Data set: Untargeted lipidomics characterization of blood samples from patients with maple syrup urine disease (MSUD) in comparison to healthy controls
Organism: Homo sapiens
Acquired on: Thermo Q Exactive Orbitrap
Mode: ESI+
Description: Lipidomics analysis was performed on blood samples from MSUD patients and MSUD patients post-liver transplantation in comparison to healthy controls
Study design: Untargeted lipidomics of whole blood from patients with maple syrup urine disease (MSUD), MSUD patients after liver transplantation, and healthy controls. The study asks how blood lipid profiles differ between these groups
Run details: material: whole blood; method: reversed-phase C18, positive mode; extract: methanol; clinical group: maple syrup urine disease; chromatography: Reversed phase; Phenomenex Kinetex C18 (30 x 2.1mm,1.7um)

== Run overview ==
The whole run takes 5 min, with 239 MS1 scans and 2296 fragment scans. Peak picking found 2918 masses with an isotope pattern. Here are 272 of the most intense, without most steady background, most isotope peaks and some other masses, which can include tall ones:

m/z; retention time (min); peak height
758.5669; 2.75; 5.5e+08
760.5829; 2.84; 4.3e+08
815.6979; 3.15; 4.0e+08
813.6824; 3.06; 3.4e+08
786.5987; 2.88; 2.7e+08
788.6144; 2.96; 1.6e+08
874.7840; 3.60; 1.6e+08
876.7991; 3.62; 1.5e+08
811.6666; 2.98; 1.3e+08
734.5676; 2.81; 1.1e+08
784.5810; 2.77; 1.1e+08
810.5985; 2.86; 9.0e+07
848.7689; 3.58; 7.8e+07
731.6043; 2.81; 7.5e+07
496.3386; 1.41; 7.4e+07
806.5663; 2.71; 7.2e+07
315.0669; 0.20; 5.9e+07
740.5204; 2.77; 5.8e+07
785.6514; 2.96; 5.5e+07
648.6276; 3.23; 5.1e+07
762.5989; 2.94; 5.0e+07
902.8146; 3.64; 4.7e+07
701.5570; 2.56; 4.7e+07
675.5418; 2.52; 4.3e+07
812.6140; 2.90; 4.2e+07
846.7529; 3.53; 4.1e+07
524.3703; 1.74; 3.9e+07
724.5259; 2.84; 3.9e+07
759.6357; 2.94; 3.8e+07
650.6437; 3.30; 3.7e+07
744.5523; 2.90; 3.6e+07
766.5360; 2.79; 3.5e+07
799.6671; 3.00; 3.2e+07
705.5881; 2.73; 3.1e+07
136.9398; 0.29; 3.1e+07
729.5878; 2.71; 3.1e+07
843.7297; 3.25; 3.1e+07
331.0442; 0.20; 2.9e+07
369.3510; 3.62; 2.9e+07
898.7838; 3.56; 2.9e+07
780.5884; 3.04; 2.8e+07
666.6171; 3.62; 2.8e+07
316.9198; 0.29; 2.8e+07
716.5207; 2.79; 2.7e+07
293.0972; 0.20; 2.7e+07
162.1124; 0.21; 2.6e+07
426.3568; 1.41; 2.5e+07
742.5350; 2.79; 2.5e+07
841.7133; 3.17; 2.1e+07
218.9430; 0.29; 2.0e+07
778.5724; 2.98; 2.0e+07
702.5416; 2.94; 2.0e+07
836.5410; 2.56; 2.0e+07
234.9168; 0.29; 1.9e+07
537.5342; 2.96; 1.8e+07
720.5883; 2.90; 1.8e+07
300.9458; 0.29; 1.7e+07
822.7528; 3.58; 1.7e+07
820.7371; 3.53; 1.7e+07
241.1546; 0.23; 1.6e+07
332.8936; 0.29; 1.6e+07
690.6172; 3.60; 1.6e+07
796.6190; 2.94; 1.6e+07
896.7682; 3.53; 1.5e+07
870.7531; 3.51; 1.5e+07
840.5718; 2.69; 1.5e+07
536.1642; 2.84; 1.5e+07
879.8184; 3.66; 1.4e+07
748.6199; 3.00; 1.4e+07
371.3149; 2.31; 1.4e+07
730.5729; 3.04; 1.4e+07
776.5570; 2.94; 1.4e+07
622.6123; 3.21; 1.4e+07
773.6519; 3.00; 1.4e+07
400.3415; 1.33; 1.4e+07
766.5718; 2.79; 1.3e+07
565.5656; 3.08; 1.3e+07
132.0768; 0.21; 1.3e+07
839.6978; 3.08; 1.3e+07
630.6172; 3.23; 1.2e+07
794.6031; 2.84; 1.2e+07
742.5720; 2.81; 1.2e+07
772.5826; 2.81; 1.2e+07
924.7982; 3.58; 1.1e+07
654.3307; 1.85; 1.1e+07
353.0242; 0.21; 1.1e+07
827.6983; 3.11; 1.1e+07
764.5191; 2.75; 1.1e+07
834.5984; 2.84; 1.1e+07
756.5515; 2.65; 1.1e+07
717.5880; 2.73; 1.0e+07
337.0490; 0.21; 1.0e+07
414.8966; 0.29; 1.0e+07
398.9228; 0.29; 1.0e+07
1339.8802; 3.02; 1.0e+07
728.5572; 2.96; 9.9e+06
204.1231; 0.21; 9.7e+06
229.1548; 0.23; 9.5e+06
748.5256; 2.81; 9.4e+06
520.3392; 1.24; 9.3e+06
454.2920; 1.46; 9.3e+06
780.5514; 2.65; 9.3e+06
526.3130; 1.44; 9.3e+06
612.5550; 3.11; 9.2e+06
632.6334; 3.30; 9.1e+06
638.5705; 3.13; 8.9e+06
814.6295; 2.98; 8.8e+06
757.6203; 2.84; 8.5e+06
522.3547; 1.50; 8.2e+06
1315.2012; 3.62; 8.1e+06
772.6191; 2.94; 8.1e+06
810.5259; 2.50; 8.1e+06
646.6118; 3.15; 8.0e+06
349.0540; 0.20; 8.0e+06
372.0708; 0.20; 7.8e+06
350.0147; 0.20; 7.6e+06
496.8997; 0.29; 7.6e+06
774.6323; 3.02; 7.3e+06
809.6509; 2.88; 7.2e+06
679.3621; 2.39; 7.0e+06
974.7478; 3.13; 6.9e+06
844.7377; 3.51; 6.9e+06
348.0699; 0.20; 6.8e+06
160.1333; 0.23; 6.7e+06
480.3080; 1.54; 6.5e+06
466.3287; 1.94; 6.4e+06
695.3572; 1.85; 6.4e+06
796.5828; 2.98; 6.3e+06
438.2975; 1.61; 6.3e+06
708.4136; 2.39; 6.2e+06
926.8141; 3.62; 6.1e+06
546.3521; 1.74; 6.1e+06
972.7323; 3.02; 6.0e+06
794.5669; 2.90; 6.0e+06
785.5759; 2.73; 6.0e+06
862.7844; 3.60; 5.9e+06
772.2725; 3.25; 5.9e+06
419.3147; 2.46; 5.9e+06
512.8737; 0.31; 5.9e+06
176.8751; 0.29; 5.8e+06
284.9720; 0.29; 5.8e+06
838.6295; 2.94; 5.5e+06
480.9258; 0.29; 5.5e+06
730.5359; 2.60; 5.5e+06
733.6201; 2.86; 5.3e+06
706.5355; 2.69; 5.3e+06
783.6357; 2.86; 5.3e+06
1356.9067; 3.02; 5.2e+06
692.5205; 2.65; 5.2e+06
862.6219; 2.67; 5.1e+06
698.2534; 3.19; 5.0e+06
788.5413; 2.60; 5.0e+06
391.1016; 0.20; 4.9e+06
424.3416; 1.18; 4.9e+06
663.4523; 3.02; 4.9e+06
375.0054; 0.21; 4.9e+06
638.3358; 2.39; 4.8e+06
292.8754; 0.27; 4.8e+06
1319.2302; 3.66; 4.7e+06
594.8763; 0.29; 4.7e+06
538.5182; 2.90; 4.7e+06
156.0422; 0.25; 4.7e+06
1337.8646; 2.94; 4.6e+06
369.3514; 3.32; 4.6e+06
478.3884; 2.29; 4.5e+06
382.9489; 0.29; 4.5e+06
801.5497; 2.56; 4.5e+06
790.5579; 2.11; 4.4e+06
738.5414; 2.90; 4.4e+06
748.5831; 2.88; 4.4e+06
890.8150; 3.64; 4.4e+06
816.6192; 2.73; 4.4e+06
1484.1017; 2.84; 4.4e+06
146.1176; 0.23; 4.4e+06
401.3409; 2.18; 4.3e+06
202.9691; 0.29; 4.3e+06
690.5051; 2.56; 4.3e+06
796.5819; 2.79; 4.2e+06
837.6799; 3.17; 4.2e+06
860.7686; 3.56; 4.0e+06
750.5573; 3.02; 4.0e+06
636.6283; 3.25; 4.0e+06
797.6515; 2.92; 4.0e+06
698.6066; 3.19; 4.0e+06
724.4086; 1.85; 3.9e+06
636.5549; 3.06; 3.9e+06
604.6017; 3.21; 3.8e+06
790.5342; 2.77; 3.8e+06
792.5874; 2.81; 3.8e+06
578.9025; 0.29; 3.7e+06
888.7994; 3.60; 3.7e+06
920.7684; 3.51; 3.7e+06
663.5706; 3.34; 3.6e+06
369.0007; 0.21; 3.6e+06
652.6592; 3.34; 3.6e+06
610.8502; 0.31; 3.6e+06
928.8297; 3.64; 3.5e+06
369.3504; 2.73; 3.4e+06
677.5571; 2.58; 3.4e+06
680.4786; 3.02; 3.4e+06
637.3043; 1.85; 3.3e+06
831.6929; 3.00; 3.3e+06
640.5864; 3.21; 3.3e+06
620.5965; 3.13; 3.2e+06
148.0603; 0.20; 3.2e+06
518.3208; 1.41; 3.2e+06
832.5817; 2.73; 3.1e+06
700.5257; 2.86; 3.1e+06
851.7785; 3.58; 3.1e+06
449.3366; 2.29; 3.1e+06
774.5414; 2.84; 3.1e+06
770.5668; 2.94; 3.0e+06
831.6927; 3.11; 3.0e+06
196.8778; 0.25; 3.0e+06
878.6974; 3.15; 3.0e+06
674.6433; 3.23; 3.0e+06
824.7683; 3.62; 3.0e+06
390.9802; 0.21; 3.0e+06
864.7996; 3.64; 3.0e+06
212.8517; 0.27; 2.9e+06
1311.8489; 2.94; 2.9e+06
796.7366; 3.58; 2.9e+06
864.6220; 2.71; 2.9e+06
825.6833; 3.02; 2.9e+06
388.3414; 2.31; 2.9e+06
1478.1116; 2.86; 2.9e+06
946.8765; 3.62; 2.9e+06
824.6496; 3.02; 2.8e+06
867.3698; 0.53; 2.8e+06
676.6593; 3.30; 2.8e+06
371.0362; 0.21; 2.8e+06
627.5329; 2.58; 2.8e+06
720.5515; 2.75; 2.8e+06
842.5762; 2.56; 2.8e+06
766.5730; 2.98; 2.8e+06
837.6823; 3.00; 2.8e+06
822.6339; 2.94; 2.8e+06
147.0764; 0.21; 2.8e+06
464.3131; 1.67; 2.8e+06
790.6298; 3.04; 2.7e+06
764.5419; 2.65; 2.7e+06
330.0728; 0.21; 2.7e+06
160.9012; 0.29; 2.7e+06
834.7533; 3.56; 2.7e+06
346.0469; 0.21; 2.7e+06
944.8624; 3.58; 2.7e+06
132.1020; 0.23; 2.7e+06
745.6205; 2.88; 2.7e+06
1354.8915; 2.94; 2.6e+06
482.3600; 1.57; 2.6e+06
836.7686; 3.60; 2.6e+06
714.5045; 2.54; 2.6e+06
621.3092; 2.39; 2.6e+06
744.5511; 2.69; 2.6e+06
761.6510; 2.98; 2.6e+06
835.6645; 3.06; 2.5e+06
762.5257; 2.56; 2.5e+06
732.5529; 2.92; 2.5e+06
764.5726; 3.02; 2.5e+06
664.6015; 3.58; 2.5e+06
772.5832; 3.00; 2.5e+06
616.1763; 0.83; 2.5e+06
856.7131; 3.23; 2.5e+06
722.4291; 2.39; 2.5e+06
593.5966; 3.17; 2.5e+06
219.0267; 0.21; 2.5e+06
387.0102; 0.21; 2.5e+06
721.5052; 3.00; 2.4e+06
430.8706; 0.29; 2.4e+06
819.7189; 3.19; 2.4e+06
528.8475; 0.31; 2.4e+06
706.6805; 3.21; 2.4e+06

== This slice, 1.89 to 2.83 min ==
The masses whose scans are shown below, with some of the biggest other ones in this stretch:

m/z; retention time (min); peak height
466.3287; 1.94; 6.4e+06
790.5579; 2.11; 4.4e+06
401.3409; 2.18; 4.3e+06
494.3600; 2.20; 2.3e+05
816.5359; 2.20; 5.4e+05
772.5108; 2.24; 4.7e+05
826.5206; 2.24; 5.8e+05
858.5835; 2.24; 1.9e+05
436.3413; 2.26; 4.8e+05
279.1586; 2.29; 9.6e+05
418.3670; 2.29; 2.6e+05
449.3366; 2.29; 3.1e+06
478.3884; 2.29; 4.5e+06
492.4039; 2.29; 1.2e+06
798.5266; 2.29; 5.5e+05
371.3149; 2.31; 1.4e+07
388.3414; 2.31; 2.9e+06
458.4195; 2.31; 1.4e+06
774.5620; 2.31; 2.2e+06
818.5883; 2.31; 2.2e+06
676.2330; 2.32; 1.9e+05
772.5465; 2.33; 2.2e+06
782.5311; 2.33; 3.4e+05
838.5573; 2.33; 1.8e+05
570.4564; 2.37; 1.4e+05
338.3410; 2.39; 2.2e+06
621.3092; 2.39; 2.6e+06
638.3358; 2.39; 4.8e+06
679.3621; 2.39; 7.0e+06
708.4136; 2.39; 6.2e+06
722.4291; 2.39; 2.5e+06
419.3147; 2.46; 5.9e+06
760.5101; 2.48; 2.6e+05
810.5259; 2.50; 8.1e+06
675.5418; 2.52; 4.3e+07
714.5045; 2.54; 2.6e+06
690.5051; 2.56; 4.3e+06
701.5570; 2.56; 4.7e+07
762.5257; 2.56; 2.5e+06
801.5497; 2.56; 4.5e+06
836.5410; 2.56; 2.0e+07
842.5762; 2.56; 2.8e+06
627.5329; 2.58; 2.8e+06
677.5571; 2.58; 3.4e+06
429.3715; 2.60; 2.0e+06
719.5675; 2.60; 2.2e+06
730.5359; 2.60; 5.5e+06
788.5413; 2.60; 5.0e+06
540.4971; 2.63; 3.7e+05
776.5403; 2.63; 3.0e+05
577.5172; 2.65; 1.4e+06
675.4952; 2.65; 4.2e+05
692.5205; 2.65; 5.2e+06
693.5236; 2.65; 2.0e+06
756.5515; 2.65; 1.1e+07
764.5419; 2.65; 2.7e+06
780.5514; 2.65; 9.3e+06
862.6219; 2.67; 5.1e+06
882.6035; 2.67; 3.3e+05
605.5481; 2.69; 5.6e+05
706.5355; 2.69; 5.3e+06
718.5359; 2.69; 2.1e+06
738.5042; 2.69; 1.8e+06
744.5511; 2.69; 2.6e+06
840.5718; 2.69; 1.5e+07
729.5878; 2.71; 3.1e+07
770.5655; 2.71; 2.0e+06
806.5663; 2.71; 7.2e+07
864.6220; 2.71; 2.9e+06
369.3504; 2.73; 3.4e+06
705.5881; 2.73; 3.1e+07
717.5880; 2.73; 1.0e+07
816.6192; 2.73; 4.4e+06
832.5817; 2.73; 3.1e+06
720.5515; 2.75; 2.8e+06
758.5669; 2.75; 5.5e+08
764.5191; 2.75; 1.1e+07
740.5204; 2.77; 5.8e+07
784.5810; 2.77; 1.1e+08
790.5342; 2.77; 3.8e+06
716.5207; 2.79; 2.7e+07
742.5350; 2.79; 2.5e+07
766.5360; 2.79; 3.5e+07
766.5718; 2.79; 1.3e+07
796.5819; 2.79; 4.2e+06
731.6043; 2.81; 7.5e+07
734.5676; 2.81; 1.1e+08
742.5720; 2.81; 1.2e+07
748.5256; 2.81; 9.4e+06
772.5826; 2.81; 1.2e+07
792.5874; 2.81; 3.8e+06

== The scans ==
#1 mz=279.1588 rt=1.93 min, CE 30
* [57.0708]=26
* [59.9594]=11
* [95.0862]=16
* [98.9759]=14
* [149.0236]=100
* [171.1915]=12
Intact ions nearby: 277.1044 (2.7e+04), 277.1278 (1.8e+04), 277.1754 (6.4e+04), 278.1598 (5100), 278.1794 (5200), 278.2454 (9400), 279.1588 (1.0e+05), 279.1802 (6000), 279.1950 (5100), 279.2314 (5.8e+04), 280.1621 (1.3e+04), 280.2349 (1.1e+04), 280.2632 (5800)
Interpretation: Tentatively Dibutyl phthalate, CCCCOC(=O)c1ccccc1C(=O)OCCCC or a related isomer (C16H22O4, [M+H]+). Likely class: Benzene and substituted derivatives.
Assigned peaks:
  149.0236 C8H5O3+
  95.0862 C7H11+
  57.0708 C4H9+

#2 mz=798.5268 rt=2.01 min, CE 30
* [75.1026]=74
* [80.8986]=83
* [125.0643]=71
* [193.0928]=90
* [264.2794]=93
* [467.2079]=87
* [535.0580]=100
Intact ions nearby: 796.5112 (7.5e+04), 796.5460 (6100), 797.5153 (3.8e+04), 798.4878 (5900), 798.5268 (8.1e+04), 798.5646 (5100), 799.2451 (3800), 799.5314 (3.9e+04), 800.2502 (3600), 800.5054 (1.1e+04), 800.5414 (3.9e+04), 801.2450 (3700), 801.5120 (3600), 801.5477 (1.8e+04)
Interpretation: Ion formula probably C43H77NO10P+. This scan alone may not settle the call. Much of the strong signal is not assigned to this ion.

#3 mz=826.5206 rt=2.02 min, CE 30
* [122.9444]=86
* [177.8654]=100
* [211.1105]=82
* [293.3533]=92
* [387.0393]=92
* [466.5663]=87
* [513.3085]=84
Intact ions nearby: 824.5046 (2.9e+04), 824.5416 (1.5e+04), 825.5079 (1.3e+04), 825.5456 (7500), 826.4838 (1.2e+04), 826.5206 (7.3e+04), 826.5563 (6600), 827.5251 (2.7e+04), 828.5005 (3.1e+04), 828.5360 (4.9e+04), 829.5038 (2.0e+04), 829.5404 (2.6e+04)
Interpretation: Ion formula probably C44H77NO11P+. This ion alone may not settle the call.

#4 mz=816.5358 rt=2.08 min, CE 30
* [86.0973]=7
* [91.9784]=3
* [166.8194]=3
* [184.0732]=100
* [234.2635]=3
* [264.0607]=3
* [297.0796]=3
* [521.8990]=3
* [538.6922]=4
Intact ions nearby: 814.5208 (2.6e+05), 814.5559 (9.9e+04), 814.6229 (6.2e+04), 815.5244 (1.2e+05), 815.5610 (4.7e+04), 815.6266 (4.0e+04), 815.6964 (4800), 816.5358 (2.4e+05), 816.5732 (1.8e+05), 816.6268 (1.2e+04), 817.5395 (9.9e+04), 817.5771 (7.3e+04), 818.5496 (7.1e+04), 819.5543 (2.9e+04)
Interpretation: Ion formula probably C43H79NO11P+.
Assigned peaks:
  184.0732 C5H15NO4P+
  86.0973 C5H12N+

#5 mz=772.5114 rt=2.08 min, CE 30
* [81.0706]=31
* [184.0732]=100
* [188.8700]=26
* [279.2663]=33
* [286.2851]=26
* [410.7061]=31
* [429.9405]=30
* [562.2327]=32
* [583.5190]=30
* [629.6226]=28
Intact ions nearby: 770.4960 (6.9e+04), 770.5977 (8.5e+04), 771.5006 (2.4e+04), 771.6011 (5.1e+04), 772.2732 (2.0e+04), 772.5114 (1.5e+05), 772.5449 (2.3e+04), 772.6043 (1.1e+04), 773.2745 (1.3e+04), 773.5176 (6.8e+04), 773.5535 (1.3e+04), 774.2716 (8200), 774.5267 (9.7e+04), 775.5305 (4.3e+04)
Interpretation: Tentatively the lipid PS 35:3 (C41H74NO10P, [M+H]+).

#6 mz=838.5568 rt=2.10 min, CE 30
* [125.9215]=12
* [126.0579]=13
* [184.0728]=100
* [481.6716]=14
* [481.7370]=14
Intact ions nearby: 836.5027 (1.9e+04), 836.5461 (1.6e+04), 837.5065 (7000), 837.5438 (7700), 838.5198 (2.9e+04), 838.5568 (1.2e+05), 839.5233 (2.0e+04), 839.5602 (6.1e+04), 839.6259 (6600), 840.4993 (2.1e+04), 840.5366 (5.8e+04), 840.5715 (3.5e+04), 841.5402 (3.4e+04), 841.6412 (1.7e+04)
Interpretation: Ion formula probably C44H82NNaO10P+. Likely class: Glycerophospholipids. This ion alone may not settle the call.

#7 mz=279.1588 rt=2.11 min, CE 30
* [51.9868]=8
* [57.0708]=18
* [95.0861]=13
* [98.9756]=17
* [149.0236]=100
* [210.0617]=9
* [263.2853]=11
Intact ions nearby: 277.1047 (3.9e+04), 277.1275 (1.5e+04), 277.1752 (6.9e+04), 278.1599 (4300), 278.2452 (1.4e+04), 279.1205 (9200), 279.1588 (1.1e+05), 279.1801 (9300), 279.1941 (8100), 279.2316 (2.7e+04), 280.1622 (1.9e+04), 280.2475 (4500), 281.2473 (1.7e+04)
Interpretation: Tentatively Dibutyl phthalate, CCCCOC(=O)c1ccccc1C(=O)OCCCC or a related isomer (C16H22O4, [M+H]+). Likely class: Benzene and substituted derivatives.
Assigned peaks:
  149.0236 C8H5O3+
  95.0861 C7H11+
  57.0708 C4H9+

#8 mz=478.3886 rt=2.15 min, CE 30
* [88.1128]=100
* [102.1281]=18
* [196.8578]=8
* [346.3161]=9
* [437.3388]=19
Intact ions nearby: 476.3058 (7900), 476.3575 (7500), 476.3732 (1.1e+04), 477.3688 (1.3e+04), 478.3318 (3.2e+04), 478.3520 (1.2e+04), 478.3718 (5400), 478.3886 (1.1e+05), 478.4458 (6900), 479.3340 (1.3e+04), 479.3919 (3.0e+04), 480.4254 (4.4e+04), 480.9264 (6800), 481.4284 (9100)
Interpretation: Ion formula probably C29H52NO4+. Likely class: Steroids and steroid derivatives.
Assigned peaks:
  102.1281 C6H16N+
  88.1128 C5H14N+

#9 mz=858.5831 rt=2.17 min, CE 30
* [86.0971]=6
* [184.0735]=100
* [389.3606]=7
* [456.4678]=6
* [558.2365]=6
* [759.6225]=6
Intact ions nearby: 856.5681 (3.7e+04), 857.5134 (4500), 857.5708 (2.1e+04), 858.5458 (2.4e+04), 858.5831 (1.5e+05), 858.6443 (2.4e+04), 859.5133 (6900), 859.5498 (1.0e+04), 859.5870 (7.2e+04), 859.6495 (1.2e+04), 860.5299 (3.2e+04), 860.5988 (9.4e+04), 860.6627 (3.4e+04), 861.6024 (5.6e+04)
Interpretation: Ion C46H85NO11P+, likely [M+H]+ of C46H84NO11P; structure open.
Assigned peaks:
  184.0735 C5H15NO4P+
  86.0971 C5H12N+

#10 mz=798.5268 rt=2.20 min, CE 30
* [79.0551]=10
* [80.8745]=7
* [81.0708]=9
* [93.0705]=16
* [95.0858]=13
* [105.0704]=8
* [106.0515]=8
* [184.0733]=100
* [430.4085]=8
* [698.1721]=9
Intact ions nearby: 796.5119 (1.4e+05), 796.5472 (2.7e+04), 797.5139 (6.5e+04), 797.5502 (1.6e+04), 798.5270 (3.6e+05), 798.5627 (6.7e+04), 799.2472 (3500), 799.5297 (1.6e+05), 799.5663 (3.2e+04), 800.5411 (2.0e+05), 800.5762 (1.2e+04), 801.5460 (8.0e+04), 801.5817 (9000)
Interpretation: Ion C43H77NO10P+, likely [M+H]+ of C43H76NO10P; structure open. Likely class: Glycerophospholipids.
Assigned peaks:
  430.4085 C29H52NO+
  184.0733 C5H15NO4P+
  105.0704 C8H9+
  95.0858 C7H11+
  93.0705 C7H9+
  81.0708 C6H9+
  79.0551 C6H7+

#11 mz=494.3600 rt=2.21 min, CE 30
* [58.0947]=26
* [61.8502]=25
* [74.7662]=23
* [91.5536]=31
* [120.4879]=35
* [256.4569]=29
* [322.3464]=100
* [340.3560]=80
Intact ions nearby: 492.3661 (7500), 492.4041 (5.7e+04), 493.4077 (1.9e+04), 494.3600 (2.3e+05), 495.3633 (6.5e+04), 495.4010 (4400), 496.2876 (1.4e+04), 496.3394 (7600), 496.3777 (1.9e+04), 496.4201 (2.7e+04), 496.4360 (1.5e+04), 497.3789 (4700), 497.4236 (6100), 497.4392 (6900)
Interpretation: Ion formula C25H53NO6P+; adduct and structure open. This scan alone may not settle the call.

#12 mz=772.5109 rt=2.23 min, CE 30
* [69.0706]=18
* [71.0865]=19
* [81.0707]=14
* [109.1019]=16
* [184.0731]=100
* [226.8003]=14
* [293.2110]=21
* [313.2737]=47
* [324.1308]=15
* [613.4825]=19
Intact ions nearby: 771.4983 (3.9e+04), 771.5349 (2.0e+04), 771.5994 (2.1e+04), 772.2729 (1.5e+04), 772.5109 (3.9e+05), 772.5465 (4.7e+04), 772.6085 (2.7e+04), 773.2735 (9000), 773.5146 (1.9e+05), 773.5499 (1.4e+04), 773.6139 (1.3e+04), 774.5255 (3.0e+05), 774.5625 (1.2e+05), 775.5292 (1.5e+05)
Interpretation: Ion formula probably C41H75NO10P+.
Assigned peaks:
  313.2737 C19H37O3+
  293.2110 C18H29O3+
  109.1019 C8H13+
  81.0707 C6H9+
  71.0865 C5H11+
  69.0706 C5H9+

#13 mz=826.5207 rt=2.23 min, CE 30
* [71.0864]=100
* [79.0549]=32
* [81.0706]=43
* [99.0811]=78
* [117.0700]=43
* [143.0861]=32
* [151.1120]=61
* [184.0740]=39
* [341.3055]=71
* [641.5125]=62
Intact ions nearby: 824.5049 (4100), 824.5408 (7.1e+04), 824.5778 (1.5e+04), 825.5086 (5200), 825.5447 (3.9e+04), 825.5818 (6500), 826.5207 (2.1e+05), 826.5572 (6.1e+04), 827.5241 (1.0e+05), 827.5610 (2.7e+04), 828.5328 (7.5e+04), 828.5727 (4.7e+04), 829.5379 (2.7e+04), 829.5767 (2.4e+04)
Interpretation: Probably PS 38:5;O, C44H76NO11P, as [M+H]+.
Assigned peaks:
  341.3055 C21H41O3+
  184.0740 C5H15NO4P+
  151.1120 C10H15O+
  143.0861 C11H11+
  117.0700 C9H9+
  99.0811 C6H11O+
  81.0706 C6H9+
  79.0549 C6H7+
  71.0864 C5H11+

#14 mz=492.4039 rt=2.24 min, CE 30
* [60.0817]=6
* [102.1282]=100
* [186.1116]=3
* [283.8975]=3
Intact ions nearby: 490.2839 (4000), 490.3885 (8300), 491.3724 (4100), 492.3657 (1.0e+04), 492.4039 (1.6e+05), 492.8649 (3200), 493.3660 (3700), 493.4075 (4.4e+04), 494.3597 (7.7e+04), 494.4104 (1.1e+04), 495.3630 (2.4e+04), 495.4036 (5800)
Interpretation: Ion formula probably C30H54NO4+.
Assigned peaks:
  102.1282 C6H16N+
  60.0817 C3H10N+

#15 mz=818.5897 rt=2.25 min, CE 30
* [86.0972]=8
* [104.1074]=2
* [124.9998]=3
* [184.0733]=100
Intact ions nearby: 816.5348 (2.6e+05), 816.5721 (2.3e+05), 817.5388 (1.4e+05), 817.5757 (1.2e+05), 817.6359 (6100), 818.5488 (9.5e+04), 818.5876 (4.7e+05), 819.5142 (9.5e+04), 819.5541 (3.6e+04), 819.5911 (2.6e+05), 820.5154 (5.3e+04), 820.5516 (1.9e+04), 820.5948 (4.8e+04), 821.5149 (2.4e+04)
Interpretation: Tentatively the lipid PC 36:2;O2 (C44H84NO10P, [M+H]+).
Assigned peaks:
  184.0733 C5H15NO4P+
  86.0972 C5H12N+

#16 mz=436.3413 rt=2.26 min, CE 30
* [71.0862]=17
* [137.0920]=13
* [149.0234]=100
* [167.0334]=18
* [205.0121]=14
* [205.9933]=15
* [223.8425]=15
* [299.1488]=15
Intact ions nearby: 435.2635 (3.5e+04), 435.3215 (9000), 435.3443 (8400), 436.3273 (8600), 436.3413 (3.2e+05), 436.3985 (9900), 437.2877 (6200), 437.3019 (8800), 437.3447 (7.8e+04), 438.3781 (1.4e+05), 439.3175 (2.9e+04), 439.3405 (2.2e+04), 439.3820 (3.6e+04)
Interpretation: Likely Diisononyl phthalate, CC(C)CCCCCCOC(=O)c1ccccc1C(=O)OCCCCCCC(C)C or a close isomer (C26H42O4, [M+NH4]+). Likely class: Benzene and substituted derivatives. This scan alone may not settle the call.
Assigned peaks:
  149.0234 C8H5O3+
  71.0862 C5H11+

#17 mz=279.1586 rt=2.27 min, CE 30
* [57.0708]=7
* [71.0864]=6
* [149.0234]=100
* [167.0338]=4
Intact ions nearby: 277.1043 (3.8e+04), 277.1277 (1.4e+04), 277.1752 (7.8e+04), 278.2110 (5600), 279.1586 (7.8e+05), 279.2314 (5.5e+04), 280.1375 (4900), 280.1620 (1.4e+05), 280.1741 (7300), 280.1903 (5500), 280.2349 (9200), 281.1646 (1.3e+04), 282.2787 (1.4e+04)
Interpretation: Tentatively MEHP, CCCCC(CC)COC(=O)c1ccccc1C(=O)O or a related isomer (C16H22O4, [M+H]+). Likely class: Benzene and substituted derivatives.
Ranked candidates for C16H22O4 [M+H]+:
  MEHP, CCCCC(CC)COC(=O)c1ccccc1C(=O)O: 50%
  Octyl hydrogen phthalate, CCCCCCCCOC(=O)c1ccccc1C(=O)O: 4%
  something else: 46%
Assigned peaks:
  149.0234 C8H5O3+
  71.0864 C5H11+
  57.0708 C4H9+

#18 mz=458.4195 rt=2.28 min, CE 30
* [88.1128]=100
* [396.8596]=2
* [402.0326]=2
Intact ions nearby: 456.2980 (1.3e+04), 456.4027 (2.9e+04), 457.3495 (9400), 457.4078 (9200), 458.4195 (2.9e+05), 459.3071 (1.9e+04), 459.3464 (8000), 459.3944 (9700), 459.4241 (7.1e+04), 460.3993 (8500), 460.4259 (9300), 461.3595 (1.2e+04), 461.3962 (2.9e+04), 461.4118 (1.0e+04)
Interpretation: Ion formula probably C27H56NO4+.
Assigned peaks:
  88.1128 C5H14N+

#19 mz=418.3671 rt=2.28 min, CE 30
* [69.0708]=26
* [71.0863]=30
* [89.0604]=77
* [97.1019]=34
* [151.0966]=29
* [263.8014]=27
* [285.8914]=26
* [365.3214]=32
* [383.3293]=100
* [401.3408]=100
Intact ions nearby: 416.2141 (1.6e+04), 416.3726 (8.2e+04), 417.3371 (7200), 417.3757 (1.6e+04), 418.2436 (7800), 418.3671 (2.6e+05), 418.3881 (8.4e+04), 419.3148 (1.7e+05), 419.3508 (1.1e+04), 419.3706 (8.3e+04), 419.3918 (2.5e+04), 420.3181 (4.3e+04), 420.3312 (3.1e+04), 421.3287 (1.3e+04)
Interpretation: Ion formula C27H48NO2+; adduct and structure open.

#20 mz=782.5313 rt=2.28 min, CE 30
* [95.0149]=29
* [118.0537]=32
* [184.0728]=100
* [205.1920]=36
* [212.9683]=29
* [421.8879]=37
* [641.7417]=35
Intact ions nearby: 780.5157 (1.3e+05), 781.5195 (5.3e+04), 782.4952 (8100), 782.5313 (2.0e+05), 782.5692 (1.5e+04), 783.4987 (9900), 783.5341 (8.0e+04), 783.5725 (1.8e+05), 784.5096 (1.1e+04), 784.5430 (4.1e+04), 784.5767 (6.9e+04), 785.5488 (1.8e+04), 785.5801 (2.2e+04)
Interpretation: Ion formula probably C43H77NO9P+. This scan alone may not settle the call.

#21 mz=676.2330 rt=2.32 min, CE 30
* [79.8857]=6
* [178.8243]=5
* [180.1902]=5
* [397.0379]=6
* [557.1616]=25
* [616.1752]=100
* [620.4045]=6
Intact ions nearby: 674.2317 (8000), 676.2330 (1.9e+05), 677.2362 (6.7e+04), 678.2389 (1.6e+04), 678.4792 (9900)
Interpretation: Formula candidates: C43H34NO7+ 0.23.

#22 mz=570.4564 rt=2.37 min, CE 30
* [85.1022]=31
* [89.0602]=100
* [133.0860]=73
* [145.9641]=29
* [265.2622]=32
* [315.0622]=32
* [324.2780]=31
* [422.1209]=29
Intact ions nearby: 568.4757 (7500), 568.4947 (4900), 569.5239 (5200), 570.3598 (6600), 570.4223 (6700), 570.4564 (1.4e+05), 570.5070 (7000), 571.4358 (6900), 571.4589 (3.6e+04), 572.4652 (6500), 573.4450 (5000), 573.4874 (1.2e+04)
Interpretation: Ion formula probably C29H64NO9+.
Assigned peaks:
  133.0860 C6H13O3+
  89.0602 C4H9O2+
  85.1022 C6H13+

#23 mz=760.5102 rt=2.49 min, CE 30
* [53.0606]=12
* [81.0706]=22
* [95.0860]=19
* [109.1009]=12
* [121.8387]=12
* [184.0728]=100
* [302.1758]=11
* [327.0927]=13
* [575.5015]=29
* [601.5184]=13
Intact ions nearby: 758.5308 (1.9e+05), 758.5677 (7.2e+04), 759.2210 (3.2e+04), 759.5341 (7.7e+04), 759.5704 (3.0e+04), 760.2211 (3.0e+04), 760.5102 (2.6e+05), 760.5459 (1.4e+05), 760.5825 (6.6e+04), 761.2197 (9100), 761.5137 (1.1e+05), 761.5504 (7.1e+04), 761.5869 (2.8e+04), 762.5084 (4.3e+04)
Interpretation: Ion C40H75NO10P+, likely [M+H]+ of C40H74NO10P; structure open. Likely class: Glycerophospholipids. This scan alone may not settle the call.
Assigned peaks:
  601.5184 C39H69O4+
  302.1758 C18H24NO3+
  109.1009 C8H13+
  95.0860 C7H11+
  81.0706 C6H9+

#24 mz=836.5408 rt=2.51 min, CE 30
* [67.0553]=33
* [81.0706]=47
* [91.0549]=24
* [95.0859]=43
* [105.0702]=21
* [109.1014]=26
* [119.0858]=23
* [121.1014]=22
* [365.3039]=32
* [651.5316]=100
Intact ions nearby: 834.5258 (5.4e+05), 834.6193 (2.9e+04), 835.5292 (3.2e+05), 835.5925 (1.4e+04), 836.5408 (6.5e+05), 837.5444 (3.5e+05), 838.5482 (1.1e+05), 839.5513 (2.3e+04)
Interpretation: Ion formula C46H79NO10P+; adduct and structure open. Likely class: Glycerophospholipids.
Assigned peaks:
  121.1014 C9H13+
  119.0858 C9H11+
  109.1014 C8H13+
  105.0702 C8H9+
  95.0859 C7H11+
  91.0549 C7H7+
  81.0706 C6H9+
  67.0553 C5H7+

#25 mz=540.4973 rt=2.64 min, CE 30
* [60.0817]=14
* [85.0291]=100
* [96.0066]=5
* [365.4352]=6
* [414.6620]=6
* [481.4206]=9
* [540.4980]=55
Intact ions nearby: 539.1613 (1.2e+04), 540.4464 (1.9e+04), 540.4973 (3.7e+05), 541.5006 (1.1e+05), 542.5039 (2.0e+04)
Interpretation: Ion formula C33H66NO4+; adduct and structure open. Likely class: Fatty Acyls.
Assigned peaks:
  540.4980 C33H66NO4+ (precursor)
  85.0291 C4H5O2+
  60.0817 C3H10N+

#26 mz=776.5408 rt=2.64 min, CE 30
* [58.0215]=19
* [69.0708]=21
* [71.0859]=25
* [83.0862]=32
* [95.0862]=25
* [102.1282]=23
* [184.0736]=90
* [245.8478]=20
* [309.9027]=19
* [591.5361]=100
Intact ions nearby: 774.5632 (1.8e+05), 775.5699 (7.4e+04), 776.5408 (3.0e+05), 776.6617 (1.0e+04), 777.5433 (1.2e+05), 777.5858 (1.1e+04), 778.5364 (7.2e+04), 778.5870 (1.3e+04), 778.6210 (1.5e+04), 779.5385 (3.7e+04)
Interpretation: phosphatidylserine; PS 35:1; C41H78NO10P; [M+H]+.
Assigned peaks:
  591.5361 C38H71O4+
  102.1282 C6H16N+
  95.0862 C7H11+
  83.0862 C6H11+
  71.0859 C5H11+
  69.0708 C5H9+

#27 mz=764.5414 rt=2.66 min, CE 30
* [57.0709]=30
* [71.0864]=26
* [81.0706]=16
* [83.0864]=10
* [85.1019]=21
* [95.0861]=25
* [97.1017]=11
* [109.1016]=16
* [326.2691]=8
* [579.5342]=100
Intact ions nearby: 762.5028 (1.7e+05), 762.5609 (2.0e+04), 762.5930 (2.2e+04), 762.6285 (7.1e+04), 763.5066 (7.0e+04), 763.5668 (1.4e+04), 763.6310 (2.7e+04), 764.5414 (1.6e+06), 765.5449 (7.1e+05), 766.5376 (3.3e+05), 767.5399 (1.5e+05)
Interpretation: Lipid: PS 34:0 (C40H78NO10P, [M+H]+).
Assigned peaks:
  579.5342 C37H71O4+
  326.2691 C19H36NO3+
  109.1016 C8H13+
  97.1017 C7H13+
  95.0861 C7H11+
  85.1019 C6H13+
  83.0864 C6H11+
  81.0706 C6H9+
  71.0864 C5H11+
  57.0709 C4H9+

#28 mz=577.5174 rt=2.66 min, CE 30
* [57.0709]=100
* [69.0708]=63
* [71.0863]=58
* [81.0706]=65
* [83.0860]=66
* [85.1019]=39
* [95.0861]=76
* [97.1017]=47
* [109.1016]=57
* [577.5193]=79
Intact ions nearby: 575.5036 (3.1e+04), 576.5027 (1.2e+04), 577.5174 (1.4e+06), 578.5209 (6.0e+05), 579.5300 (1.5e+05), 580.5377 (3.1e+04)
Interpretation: Ion formula C37H69O4+; adduct and structure open. Likely class: Glycerolipids.
Assigned peaks:
  577.5193 C37H69O4+ (precursor)
  109.1016 C8H13+
  97.1017 C7H13+
  95.0861 C7H11+
  85.1019 C6H13+
  83.0860 C6H11+
  81.0706 C6H9+
  71.0863 C5H11+
  69.0708 C5H9+
  57.0709 C4H9+

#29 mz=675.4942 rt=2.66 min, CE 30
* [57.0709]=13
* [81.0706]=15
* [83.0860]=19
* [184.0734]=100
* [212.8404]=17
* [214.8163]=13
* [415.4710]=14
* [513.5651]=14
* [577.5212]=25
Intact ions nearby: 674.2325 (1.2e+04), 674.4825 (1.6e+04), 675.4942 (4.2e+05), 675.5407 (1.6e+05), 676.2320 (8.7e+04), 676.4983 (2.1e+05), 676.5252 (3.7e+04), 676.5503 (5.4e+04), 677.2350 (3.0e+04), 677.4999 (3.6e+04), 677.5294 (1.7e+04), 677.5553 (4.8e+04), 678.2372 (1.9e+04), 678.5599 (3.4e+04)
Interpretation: Precursor loses H3PO4 to 577.5212. Formula candidates: C37H72O8P+ 0.66. If right, neutral C37H71O8P, [M+H]+. Under C37H72O8P+: assigned product ions: 577.5212 C37H69O4+, 83.0860 C6H11+, 81.0706 C6H9+, 57.0709 C4H9+.

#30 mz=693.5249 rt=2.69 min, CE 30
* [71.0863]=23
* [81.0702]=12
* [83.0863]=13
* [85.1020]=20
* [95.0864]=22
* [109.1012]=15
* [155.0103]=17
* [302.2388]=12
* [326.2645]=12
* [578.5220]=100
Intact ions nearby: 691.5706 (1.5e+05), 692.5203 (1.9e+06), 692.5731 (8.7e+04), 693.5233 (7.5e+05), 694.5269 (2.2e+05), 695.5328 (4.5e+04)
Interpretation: No confident match or formula.

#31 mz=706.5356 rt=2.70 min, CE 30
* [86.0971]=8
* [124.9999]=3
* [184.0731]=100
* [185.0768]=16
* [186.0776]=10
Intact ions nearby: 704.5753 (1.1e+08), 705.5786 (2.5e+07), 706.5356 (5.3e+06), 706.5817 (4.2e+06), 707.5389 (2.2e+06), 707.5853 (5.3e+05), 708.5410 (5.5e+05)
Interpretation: phosphatidylcholine; PC 30:0; C38H76NO8P; [M+H]+.
Assigned peaks:
  184.0731 C5H15NO4P+
  86.0971 C5H12N+

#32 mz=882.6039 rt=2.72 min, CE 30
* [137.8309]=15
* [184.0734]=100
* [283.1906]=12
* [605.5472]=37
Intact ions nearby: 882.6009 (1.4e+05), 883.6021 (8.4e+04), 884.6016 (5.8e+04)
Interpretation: Ion formula probably C45H89NO13P+.
Assigned peaks:
  283.1906 C16H27O4+
  184.0734 C5H15NO4P+

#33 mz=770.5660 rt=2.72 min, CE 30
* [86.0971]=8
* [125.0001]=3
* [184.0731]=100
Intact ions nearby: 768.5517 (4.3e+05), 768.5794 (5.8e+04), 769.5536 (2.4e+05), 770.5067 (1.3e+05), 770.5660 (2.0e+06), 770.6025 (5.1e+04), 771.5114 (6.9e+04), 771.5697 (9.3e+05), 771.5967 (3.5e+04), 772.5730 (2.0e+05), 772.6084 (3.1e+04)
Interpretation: Ion formula C43H81NO8P+; adduct and structure open. Likely class: Glycerophospholipids.
Assigned peaks:
  86.0971 C5H12N+

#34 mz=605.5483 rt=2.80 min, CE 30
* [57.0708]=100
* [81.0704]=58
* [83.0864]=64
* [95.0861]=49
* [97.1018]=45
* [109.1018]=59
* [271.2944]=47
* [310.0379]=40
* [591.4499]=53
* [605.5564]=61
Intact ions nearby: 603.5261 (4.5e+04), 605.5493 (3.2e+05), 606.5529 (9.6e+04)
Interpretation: Ion formula C39H73O4+; adduct and structure open. Likely class: Glycerolipids.
Assigned peaks:
  605.5564 C39H73O4+ (precursor)
  109.1018 C8H13+
  97.1018 C7H13+
  95.0861 C7H11+
  83.0864 C6H11+
  81.0704 C6H9+
  57.0708 C4H9+

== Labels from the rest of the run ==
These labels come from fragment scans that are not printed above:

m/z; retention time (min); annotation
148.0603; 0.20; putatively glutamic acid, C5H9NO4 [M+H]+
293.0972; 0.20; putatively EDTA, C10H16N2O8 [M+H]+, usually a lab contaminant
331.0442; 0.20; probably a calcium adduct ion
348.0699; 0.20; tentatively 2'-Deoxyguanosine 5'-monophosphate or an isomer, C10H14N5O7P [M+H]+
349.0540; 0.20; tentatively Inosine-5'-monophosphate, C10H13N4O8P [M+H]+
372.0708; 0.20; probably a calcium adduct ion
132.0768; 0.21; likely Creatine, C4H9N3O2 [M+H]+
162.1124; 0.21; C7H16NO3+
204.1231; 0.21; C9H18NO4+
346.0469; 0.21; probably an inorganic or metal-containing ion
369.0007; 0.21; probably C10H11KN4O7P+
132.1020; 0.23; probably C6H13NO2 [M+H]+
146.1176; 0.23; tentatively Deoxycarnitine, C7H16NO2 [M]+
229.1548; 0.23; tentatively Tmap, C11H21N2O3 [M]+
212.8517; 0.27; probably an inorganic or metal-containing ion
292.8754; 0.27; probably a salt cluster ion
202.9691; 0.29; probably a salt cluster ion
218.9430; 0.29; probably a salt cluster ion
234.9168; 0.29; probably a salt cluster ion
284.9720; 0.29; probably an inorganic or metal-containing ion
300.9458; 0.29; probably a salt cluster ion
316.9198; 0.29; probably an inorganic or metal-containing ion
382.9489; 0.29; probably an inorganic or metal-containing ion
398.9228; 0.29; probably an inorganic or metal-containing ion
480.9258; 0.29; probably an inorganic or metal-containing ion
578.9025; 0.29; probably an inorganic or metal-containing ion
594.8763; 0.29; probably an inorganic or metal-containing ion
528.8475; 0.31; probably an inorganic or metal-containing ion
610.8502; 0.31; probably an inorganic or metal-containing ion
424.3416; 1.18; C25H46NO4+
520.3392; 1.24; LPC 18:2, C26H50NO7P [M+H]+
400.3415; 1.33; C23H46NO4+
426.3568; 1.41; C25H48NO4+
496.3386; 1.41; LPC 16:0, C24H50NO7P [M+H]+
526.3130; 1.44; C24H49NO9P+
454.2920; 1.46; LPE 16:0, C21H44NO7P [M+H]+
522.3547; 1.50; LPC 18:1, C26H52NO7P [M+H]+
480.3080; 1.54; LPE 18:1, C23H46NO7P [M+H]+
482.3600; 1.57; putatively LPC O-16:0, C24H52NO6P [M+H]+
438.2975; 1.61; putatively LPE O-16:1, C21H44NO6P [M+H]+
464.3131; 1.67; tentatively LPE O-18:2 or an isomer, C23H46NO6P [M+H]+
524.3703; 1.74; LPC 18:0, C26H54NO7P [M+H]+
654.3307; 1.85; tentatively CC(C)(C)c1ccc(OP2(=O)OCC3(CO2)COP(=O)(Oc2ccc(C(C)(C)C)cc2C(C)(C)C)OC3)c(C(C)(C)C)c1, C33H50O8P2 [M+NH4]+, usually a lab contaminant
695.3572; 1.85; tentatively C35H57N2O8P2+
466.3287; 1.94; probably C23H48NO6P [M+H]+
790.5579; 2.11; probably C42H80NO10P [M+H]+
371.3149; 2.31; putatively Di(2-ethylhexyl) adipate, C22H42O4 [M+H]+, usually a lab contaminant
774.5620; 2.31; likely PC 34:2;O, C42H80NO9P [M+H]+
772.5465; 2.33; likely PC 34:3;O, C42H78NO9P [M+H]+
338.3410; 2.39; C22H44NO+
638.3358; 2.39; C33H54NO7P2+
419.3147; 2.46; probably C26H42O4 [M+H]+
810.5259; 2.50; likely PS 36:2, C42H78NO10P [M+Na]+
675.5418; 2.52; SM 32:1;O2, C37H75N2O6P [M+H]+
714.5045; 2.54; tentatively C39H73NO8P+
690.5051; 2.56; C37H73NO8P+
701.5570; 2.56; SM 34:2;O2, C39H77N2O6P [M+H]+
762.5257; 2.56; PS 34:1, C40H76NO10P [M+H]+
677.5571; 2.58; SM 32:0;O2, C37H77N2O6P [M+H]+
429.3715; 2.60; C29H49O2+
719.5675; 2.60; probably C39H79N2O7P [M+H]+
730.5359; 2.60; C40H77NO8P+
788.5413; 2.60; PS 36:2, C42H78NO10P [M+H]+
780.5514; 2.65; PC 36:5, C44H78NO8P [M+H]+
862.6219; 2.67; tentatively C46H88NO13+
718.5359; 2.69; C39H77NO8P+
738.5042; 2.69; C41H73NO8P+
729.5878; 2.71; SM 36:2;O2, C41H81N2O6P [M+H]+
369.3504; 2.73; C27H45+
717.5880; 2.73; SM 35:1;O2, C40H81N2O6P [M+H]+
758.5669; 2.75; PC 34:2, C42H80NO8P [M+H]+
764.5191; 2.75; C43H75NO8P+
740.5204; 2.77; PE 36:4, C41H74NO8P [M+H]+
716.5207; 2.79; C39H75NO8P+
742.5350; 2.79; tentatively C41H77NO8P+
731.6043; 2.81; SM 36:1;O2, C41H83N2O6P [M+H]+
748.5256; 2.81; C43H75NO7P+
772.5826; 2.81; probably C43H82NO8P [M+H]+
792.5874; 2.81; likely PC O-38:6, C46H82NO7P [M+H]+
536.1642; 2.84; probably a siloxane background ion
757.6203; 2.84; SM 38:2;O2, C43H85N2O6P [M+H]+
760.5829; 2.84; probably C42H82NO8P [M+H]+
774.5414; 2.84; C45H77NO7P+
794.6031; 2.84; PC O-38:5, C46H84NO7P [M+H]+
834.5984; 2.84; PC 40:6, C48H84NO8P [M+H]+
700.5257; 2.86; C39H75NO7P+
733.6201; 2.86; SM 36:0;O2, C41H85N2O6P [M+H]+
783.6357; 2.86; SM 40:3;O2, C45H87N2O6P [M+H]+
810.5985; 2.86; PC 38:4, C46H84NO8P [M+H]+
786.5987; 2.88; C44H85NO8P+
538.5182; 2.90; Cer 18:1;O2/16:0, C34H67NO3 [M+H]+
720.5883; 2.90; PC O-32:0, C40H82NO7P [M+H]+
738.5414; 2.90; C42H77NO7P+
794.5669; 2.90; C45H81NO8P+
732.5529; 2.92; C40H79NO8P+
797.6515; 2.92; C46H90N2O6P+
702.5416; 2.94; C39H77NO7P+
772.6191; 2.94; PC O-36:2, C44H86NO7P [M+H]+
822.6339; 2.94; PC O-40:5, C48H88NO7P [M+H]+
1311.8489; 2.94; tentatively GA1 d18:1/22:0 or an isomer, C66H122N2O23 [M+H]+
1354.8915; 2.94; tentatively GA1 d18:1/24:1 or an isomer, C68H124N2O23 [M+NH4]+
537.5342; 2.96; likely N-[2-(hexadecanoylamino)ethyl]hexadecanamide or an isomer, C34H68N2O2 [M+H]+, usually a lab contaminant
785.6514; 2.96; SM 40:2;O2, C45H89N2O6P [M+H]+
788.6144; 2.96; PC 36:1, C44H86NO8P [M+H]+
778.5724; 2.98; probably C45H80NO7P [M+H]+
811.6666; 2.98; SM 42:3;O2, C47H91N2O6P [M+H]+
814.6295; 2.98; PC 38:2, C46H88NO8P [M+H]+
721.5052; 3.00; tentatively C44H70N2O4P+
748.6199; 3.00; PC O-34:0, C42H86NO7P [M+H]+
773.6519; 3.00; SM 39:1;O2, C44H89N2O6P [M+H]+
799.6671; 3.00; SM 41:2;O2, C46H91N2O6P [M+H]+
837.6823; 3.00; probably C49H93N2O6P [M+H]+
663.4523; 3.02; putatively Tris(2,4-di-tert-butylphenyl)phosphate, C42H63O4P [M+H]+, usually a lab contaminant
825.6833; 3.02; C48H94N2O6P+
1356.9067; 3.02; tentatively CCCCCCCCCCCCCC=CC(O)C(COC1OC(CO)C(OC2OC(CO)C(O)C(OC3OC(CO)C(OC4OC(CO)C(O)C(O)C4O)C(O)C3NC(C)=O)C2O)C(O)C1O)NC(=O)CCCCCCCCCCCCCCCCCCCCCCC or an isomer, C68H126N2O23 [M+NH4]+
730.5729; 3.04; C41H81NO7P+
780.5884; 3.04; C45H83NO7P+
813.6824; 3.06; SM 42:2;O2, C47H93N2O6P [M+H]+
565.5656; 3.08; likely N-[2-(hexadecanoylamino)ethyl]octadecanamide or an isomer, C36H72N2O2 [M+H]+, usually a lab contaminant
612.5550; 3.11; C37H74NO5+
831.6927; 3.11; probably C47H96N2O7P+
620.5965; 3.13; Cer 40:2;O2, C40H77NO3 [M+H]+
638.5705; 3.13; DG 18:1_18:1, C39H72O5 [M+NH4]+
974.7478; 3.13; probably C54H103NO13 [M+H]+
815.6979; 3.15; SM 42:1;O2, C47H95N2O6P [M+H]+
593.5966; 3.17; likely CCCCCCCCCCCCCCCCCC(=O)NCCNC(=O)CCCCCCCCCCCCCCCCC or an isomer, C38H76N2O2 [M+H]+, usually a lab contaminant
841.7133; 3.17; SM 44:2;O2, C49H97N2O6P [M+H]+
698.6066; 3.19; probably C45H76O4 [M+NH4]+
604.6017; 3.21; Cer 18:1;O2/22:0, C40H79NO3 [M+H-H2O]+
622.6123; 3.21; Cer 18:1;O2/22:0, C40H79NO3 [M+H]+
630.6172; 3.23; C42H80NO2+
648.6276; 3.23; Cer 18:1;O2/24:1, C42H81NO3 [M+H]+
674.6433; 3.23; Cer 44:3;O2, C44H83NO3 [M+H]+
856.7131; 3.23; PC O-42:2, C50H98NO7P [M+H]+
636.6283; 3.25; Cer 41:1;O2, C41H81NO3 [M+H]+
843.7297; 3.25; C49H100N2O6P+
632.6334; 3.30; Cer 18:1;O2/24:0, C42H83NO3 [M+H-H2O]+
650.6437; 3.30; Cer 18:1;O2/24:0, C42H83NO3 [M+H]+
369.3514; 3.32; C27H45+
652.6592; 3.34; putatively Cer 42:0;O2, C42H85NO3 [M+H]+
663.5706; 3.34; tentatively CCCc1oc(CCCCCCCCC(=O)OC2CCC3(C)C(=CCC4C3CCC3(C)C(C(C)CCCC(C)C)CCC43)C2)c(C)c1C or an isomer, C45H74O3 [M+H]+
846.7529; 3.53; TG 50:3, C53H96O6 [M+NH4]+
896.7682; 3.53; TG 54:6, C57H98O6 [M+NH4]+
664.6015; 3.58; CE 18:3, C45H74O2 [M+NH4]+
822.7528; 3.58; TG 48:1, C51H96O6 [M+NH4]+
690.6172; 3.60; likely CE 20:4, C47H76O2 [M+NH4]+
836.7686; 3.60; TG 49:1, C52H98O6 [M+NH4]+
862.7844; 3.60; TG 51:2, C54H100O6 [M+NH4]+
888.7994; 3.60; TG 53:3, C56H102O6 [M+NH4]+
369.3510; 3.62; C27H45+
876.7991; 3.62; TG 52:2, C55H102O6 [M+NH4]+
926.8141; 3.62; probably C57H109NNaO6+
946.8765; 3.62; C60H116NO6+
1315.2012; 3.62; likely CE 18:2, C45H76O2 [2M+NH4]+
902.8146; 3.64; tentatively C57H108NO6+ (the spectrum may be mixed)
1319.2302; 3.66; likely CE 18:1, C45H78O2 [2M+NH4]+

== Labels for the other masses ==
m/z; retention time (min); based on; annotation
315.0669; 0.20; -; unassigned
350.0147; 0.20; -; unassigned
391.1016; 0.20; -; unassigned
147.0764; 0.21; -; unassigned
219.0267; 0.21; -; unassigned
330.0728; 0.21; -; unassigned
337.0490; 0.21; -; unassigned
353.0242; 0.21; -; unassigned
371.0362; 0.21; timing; probably [M+Na]+ of the molecule that gives 349.0540 (tentatively Inosine-5'-monophosphate)
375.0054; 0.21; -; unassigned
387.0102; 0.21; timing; probably [M+K]+ of the molecule that gives 349.0540 (tentatively Inosine-5'-monophosphate)
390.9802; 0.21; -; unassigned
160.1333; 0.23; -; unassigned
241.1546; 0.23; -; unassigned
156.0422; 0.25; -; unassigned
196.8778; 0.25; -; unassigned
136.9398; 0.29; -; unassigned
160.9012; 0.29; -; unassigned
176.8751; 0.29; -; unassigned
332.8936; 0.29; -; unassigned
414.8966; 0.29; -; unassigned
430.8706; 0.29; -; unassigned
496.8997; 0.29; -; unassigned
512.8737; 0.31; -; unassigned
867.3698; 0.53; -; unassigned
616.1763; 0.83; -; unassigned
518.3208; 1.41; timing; probably [M+Na]+ of the molecule that gives 496.3386 (LPC 16:0)
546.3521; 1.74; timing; probably [M+Na]+ of the molecule that gives 524.3703 (LPC 18:0)
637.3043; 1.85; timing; probably [M+H]+ of the molecule that gives 654.3307 (C33H50O8P2), usually a lab contaminant
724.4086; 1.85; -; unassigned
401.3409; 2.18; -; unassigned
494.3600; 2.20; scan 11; probably C25H53NO6P+
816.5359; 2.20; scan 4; tentatively C43H79NO11P+
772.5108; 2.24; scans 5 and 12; tentatively PS 35:3, C41H74NO10P [M+H]+
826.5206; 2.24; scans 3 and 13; likely PS 38:5;O, C44H76NO11P [M+H]+
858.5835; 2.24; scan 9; probably C46H84NO11P [M+H]+
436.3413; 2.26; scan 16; likely Diisononyl phthalate or an isomer, C26H42O4 [M+NH4]+, usually a lab contaminant
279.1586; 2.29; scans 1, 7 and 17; tentatively Dibutyl phthalate or an isomer, C16H22O4 [M+H]+, usually a lab contaminant
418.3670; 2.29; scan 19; probably C27H48NO2+
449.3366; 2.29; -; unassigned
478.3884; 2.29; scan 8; tentatively C29H52NO4+
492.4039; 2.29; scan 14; tentatively C30H54NO4+
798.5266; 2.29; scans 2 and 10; probably C43H76NO10P [M+H]+
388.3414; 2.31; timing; probably [M+NH4]+ of the molecule that gives 371.3149 (putatively Di(2-ethylhexyl) adipate), usually a lab contaminant
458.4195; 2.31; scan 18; tentatively C27H56NO4+
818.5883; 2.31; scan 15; tentatively PC 36:2;O2, C44H84NO10P [M+H]+
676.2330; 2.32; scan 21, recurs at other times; unassigned (perhaps background, or a peak's tail)
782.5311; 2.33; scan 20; tentatively C43H77NO9P+
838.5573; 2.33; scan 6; tentatively C44H82NNaO10P+
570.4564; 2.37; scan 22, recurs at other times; tentatively C29H64NO9+ (perhaps background, or a peak's tail)
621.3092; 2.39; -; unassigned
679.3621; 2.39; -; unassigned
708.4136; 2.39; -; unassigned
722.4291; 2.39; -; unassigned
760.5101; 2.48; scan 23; probably C40H74NO10P [M+H]+
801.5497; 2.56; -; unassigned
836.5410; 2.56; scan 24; C46H79NO10P+
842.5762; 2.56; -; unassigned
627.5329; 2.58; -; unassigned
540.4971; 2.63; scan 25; C33H66NO4+
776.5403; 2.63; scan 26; PS 35:1, C41H78NO10P [M+H]+
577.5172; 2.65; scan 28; C37H69O4+
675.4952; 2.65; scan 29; unassigned
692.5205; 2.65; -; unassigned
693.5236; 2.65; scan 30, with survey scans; probably an isotope peak of 692.5205
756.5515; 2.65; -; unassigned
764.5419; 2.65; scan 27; PS 34:0, C40H78NO10P [M+H]+
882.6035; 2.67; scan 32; tentatively C45H89NO13P+
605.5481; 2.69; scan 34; C39H73O4+
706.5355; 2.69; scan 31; PC 30:0, C38H76NO8P [M+H]+
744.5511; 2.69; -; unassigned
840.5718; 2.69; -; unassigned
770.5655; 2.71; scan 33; C43H81NO8P+
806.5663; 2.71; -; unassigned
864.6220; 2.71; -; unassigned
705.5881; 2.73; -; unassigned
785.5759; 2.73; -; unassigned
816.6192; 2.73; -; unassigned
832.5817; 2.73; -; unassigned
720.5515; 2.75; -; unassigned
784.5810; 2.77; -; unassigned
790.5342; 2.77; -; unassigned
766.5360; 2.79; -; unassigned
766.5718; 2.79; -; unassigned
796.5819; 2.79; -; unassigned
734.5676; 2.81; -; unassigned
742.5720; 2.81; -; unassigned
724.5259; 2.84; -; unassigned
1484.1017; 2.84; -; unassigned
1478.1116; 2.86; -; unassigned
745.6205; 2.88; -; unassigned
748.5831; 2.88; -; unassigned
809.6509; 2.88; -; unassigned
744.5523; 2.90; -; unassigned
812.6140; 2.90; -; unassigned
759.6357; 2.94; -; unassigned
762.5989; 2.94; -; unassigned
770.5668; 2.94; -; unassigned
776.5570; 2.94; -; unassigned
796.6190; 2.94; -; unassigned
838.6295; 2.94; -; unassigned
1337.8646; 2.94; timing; probably [M+H]+ of the molecule that gives 1354.8915 (tentatively GA1 d18:1/24:1 or an isomer)
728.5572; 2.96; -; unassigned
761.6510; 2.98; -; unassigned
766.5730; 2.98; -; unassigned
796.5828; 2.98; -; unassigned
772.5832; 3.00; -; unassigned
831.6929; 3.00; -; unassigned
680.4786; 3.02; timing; probably [M+NH4]+ of the molecule that gives 663.4523 (putatively Tris(2,4-di-tert-butylphenyl)phosphate), usually a lab contaminant
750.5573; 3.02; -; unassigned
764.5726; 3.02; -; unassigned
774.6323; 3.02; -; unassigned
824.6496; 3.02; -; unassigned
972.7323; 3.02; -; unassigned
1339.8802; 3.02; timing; probably [M+H]+ of the molecule that gives 1356.9067 (C68H126N2O23)
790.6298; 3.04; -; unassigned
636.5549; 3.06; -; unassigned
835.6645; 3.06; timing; probably [M+Na]+ of the molecule that gives 813.6824 (SM 42:2;O2)
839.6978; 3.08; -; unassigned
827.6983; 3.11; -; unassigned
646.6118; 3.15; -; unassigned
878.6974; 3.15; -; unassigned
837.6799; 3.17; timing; probably [M+Na]+ of the molecule that gives 815.6979 (SM 42:1;O2)
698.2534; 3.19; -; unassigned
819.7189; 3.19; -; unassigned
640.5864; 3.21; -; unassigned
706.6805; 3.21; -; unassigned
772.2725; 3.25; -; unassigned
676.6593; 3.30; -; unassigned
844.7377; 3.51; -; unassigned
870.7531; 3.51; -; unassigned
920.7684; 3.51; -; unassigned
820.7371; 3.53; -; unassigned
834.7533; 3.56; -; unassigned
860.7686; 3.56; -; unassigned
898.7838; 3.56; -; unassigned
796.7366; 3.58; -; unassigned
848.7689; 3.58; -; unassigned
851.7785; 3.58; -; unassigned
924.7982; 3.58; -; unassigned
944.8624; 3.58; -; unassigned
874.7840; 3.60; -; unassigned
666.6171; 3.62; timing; probably [M+NH4]+ of the molecule that gives 1315.2012 (likely CE 18:2)
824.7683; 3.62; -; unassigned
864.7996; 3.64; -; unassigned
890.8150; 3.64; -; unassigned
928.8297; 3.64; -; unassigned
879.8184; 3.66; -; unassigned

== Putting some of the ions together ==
- At 0.20 min, 3 masses probably come from one molecule, tentatively Inosine-5'-monophosphate (C10H13N4O8P): 349.0540 [M+H]+, 371.0362 [M+Na]+ and 387.0102 [M+K]+.
- At 1.41 min, 2 masses probably come from one molecule, LPC 16:0 (C24H50NO7P): 496.3386 [M+H]+ and 518.3208 [M+Na]+.
- At 1.74 min, 2 masses probably come from one molecule, LPC 18:0 (C26H54NO7P): 524.3703 [M+H]+ and 546.3521 [M+Na]+.
- At 1.85 min, 2 masses probably come from one molecule, tentatively CC(C)(C)c1ccc(OP2(=O)OCC3(CO2)COP(=O)(Oc2ccc(C(C)(C)C)cc2C(C)(C)C)OC3)c(C(C)(C)C)c1 (C33H50O8P2), usually a lab contaminant: 654.3307 [M+NH4]+ and 637.3043 [M+H]+.
- At 2.31 min, 2 masses probably come from one molecule, putatively Di(2-ethylhexyl) adipate (C22H42O4), usually a lab contaminant: 371.3149 [M+H]+ and 388.3414 [M+NH4]+.
- At 2.94 min, 2 masses probably come from one molecule, tentatively GA1 d18:1/24:1 or an isomer (C68H124N2O23): 1354.8915 [M+NH4]+ and 1337.8646 [M+H]+.
- At 3.02 min, 2 masses probably come from one molecule, putatively Tris(2,4-di-tert-butylphenyl)phosphate (C42H63O4P), usually a lab contaminant: 663.4523 [M+H]+ and 680.4786 [M+NH4]+.
- At 3.02 min, 2 masses probably come from one molecule, tentatively CCCCCCCCCCCCCC=CC(O)C(COC1OC(CO)C(OC2OC(CO)C(O)C(OC3OC(CO)C(OC4OC(CO)C(O)C(O)C4O)C(O)C3NC(C)=O)C2O)C(O)C1O)NC(=O)CCCCCCCCCCCCCCCCCCCCCCC or an isomer (C68H126N2O23): 1356.9067 [M+NH4]+ and 1339.8802 [M+H]+.
- At 3.06 min, 2 masses probably come from one molecule, SM 42:2;O2 (C47H93N2O6P): 813.6824 [M+H]+ and 835.6645 [M+Na]+.
- At 3.15 min, 2 masses probably come from one molecule, SM 42:1;O2 (C47H95N2O6P): 815.6979 [M+H]+ and 837.6799 [M+Na]+.
- At 3.62 min, 2 masses probably come from one molecule, likely CE 18:2 (C45H76O2): 1315.2012 [2M+NH4]+ and 666.6171 [M+NH4]+.